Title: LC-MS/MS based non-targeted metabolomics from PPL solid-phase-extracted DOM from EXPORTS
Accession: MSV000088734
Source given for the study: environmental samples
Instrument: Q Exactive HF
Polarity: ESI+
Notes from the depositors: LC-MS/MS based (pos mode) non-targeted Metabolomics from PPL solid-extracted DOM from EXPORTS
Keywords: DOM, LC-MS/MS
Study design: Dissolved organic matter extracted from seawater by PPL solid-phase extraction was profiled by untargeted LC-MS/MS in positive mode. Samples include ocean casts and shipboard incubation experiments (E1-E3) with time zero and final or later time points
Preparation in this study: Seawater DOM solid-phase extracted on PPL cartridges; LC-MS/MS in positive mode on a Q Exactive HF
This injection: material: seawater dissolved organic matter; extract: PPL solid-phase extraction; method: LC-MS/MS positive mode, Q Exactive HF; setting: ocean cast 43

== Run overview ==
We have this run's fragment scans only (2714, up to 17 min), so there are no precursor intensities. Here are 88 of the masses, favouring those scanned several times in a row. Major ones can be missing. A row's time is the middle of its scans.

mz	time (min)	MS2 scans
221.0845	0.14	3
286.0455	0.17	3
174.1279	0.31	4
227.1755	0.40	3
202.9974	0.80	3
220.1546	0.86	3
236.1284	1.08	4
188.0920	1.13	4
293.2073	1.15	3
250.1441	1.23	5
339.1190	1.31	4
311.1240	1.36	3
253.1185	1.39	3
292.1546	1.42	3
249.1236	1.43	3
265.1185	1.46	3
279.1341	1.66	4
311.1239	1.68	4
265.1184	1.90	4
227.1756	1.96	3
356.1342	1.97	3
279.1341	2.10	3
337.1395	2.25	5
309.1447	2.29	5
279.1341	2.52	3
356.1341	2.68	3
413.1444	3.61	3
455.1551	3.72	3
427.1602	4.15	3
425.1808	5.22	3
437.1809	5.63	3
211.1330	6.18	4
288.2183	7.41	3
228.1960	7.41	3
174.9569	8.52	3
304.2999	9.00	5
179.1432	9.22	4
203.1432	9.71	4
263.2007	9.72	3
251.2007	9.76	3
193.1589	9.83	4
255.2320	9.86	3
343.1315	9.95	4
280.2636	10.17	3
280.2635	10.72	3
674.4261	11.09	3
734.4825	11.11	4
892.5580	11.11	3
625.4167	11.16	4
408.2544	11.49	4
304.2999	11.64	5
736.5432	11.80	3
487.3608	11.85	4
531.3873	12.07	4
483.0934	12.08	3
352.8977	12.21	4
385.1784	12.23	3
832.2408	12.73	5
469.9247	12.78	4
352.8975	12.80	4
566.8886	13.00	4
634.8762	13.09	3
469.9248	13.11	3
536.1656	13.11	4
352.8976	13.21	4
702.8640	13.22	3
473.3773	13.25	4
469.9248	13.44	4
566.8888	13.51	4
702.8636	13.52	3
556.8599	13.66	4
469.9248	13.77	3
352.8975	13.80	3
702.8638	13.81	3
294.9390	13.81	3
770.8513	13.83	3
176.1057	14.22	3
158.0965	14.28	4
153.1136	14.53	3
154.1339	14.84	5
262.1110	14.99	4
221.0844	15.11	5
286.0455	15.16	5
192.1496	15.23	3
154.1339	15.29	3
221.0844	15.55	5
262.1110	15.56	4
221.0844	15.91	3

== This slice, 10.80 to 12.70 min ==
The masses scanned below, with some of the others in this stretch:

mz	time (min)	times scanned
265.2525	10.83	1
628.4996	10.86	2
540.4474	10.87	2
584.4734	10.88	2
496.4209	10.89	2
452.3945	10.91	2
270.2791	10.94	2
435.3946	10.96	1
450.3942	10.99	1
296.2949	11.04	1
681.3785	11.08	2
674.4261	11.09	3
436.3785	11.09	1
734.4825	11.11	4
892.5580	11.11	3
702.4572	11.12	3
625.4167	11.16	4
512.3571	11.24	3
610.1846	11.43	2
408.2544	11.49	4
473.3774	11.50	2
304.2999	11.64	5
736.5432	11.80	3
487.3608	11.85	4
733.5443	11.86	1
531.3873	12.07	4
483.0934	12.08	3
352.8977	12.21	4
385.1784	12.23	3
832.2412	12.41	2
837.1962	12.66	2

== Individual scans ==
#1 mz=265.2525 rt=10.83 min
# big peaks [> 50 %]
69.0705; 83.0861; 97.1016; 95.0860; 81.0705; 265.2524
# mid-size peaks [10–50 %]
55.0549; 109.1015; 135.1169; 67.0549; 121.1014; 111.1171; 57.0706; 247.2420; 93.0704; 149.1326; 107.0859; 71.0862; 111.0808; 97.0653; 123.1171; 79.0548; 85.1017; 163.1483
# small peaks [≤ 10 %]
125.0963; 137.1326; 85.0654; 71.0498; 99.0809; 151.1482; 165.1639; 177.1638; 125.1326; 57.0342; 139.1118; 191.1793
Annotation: Ion formula C18H33O+; adduct and structure open. (p = 1.00). Likely class: Fatty Acyls.
Annotated peaks: 55.0549 = C4H7+; 57.0342 = C3H5O+; 57.0706 = C4H9+; 67.0549 = C5H7+; 69.0705 = C5H9+; 71.0498 = C4H7O+; 71.0862 = C5H11+; 79.0548 = C6H7+; 81.0705 = C6H9+; 83.0861 = C6H11+; 85.0654 = C5H9O+; 85.1017 = C6H13+; 93.0704 = C7H9+; 95.0860 = C7H11+; 97.0653 = C6H9O+; 97.1016 = C7H13+; 99.0809 = C6H11O+; 107.0859 = C8H11+; 109.1015 = C8H13+; 111.0808 = C7H11O+; 111.1171 = C8H15+; 121.1014 = C9H13+; 123.1171 = C9H15+; 125.0963 = C8H13O+; 125.1326 = C9H17+; 135.1169 = C10H15+; 137.1326 = C10H17+; 139.1118 = C9H15O+; 149.1326 = C11H17+; 151.1482 = C11H19+; 163.1483 = C12H19+; 165.1639 = C12H21+; 177.1638 = C13H21+ (C5H12O lost); 191.1793 = C14H23+ (C4H10O lost); 247.2420 = C18H31+ (H2O lost); 265.2524 = C18H33O+ (precursor)

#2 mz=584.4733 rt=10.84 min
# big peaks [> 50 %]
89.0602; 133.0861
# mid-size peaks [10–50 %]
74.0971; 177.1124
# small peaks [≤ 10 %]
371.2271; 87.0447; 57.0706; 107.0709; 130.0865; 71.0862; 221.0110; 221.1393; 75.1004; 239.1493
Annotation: Ion formula C30H66NO9+; adduct and structure open. (p = 0.97). Likely class: Organooxygen compounds.
Annotated peaks: 89.0602 = C4H9O2+; 133.0861 = C6H13O3+; 177.1124 = C8H17O4+

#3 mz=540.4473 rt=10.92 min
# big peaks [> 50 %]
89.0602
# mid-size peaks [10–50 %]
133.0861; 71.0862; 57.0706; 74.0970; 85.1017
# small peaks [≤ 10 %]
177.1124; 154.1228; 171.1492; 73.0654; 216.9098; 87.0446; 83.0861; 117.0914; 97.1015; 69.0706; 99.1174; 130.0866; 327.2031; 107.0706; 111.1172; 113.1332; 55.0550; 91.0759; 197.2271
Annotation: Ion formula C28H62NO8+; adduct and structure open. (p = 0.99). Likely class: Organooxygen compounds.
Annotated peaks: 57.0706 = C4H9+; 71.0862 = C5H11+; 73.0654 = C4H9O+; 85.1017 = C6H13+; 154.1228 = C9H16NO+

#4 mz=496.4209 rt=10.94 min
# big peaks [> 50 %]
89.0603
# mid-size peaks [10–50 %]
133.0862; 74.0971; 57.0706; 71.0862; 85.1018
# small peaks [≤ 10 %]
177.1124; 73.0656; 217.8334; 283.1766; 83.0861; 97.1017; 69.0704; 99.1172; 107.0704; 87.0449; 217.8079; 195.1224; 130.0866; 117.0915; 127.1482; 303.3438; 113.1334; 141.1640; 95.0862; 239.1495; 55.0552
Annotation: Ion formula C26H58NO7+; adduct and structure open. (p = 0.99). Likely class: Organooxygen compounds.
Annotated peaks: 57.0706 = C4H9+; 71.0862 = C5H11+; 73.0656 = C4H9O+; 85.1018 = C6H13+

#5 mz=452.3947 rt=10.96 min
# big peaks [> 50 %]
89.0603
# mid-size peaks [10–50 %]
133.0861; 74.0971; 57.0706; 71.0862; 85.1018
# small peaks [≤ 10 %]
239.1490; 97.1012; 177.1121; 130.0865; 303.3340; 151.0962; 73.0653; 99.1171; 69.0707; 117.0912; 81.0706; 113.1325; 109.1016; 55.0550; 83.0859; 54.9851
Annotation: Ion formula C24H54NO6+; adduct and structure open. (p = 1.00). Likely class: Organooxygen compounds.
Annotated peaks: 57.0706 = C4H9+; 71.0862 = C5H11+; 85.1018 = C6H13+; 97.1012 = C7H13+; 239.1490 = C10H23O6+

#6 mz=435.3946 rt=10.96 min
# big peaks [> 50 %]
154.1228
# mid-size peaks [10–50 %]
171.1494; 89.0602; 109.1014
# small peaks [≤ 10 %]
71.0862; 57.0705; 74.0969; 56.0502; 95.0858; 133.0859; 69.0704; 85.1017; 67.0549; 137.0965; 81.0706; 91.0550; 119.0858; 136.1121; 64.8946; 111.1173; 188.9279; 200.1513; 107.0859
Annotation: Ion formula C27H51N2O2+; adduct and structure open. (p = 1.00).
Annotated peaks: 56.0502 = C3H6N+; 57.0705 = C4H9+; 69.0704 = C5H9+; 71.0862 = C5H11+; 74.0969 = C4H12N+; 85.1017 = C6H13+; 95.0858 = C7H11+; 109.1014 = C8H13+; 154.1228 = C9H16NO+; 171.1494 = C9H19N2O+

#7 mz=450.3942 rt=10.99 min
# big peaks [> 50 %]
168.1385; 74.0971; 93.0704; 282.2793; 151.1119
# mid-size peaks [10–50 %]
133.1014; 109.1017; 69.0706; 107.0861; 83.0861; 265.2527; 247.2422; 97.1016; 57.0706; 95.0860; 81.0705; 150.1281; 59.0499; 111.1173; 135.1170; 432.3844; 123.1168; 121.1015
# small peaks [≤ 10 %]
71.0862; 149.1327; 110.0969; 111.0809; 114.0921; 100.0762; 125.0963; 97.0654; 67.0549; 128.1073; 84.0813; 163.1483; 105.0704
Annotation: Tentative composition C28H52NO3+. (p = 0.84).
Annotated peaks: 57.0706 = C4H9+; 59.0499 = C3H7O+; 67.0549 = C5H7+; 69.0706 = C5H9+; 71.0862 = C5H11+; 74.0971 = C4H12N+; 81.0705 = C6H9+; 83.0861 = C6H11+; 84.0813 = C5H10N+; 93.0704 = C7H9+; 95.0860 = C7H11+; 97.0654 = C6H9O+; 97.1016 = C7H13+; 100.0762 = C5H10NO+; 105.0704 = C8H9+; 107.0861 = C8H11+; 109.1017 = C8H13+; 110.0969 = C7H12N+; 111.0809 = C7H11O+; 111.1173 = C8H15+; 114.0921 = C6H12NO+; 121.1015 = C9H13+; 123.1168 = C9H15+; 125.0963 = C8H13O+; 128.1073 = C7H14NO+; 133.1014 = C10H13+; 135.1170 = C10H15+; 149.1327 = C11H17+; 150.1281 = C10H16N+; 151.1119 = C10H15O+; 163.1483 = C12H19+; 168.1385 = C10H18NO+; 247.2422 = C18H31+; 265.2527 = C18H33O+; 282.2793 = C18H36NO+; 432.3844 = C28H50NO2+ (H2O lost)

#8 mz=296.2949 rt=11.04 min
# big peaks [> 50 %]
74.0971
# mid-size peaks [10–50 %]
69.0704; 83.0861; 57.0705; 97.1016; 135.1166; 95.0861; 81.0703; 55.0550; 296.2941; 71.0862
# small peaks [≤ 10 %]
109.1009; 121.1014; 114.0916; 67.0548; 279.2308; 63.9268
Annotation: Ion C19H38NO+, likely [M+H]+ of C19H37NO; structure open. (p = 0.81).
Annotated peaks: 55.0550 = C4H7+; 57.0705 = C4H9+; 67.0548 = C5H7+; 69.0704 = C5H9+; 71.0862 = C5H11+; 74.0971 = C4H12N+; 81.0703 = C6H9+; 83.0861 = C6H11+; 95.0861 = C7H11+; 97.1016 = C7H13+; 109.1009 = C8H13+; 114.0916 = C6H12NO+; 121.1014 = C9H13+; 135.1166 = C10H15+; 296.2941 = C19H38NO+ (precursor)

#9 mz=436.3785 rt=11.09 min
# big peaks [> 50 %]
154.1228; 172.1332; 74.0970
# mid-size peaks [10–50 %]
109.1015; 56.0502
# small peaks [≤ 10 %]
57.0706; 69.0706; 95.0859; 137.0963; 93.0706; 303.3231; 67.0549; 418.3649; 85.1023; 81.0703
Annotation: Ion C27H50NO3+, likely [M+H]+ of C27H49NO3; structure open. (p = 0.95). Likely class: Carboxylic acids and derivatives.
Annotated peaks: 56.0502 = C3H6N+; 57.0706 = C4H9+; 69.0706 = C5H9+; 74.0970 = C4H12N+; 93.0706 = C7H9+; 95.0859 = C7H11+; 109.1015 = C8H13+; 137.0963 = C9H13O+; 154.1228 = C9H16NO+; 172.1332 = C9H18NO2+

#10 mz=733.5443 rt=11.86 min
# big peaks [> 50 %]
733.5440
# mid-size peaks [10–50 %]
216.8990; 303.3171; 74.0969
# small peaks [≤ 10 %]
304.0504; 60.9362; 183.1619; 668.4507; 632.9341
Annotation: Ion formula C38H78NaO11+; adduct and structure open. Another ion of the same compound would help confirm this.

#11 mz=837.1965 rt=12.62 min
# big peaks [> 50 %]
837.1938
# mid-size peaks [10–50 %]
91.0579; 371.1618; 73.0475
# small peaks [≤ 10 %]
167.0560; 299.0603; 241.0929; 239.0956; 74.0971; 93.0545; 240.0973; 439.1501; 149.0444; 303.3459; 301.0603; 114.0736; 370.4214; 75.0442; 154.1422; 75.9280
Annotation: Small ions: 93.0545 C3H9O3+, 75.0442 C3H7O2+, 74.0971 C4H12N+. No formula scored well. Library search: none.

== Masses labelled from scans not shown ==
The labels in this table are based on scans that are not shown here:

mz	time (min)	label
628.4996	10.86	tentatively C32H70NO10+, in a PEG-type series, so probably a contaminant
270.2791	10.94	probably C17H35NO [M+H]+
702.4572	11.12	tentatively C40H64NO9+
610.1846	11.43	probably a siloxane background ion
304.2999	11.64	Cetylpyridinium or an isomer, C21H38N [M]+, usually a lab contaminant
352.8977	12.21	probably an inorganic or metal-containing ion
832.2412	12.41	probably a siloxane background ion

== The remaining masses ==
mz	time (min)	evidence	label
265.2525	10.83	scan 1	C18H33O+
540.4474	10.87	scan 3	C28H62NO8+, in a PEG-type series, so probably a contaminant
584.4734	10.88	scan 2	C30H66NO9+, in a PEG-type series, so probably a contaminant
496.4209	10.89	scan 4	C26H58NO7+, in a PEG-type series, so probably a contaminant
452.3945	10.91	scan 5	C24H54NO6+, in a PEG-type series, so probably a contaminant
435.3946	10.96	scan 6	C27H51N2O2+
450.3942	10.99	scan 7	tentatively C28H52NO3+
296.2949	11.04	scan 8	probably C19H37NO [M+H]+
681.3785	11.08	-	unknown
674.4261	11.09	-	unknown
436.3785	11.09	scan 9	probably C27H49NO3 [M+H]+
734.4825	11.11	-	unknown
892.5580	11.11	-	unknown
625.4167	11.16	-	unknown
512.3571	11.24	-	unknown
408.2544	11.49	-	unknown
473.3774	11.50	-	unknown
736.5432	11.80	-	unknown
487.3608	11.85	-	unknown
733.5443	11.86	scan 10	probably C38H78NaO11+
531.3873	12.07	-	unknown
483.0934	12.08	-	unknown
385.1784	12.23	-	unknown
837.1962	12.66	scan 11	unknown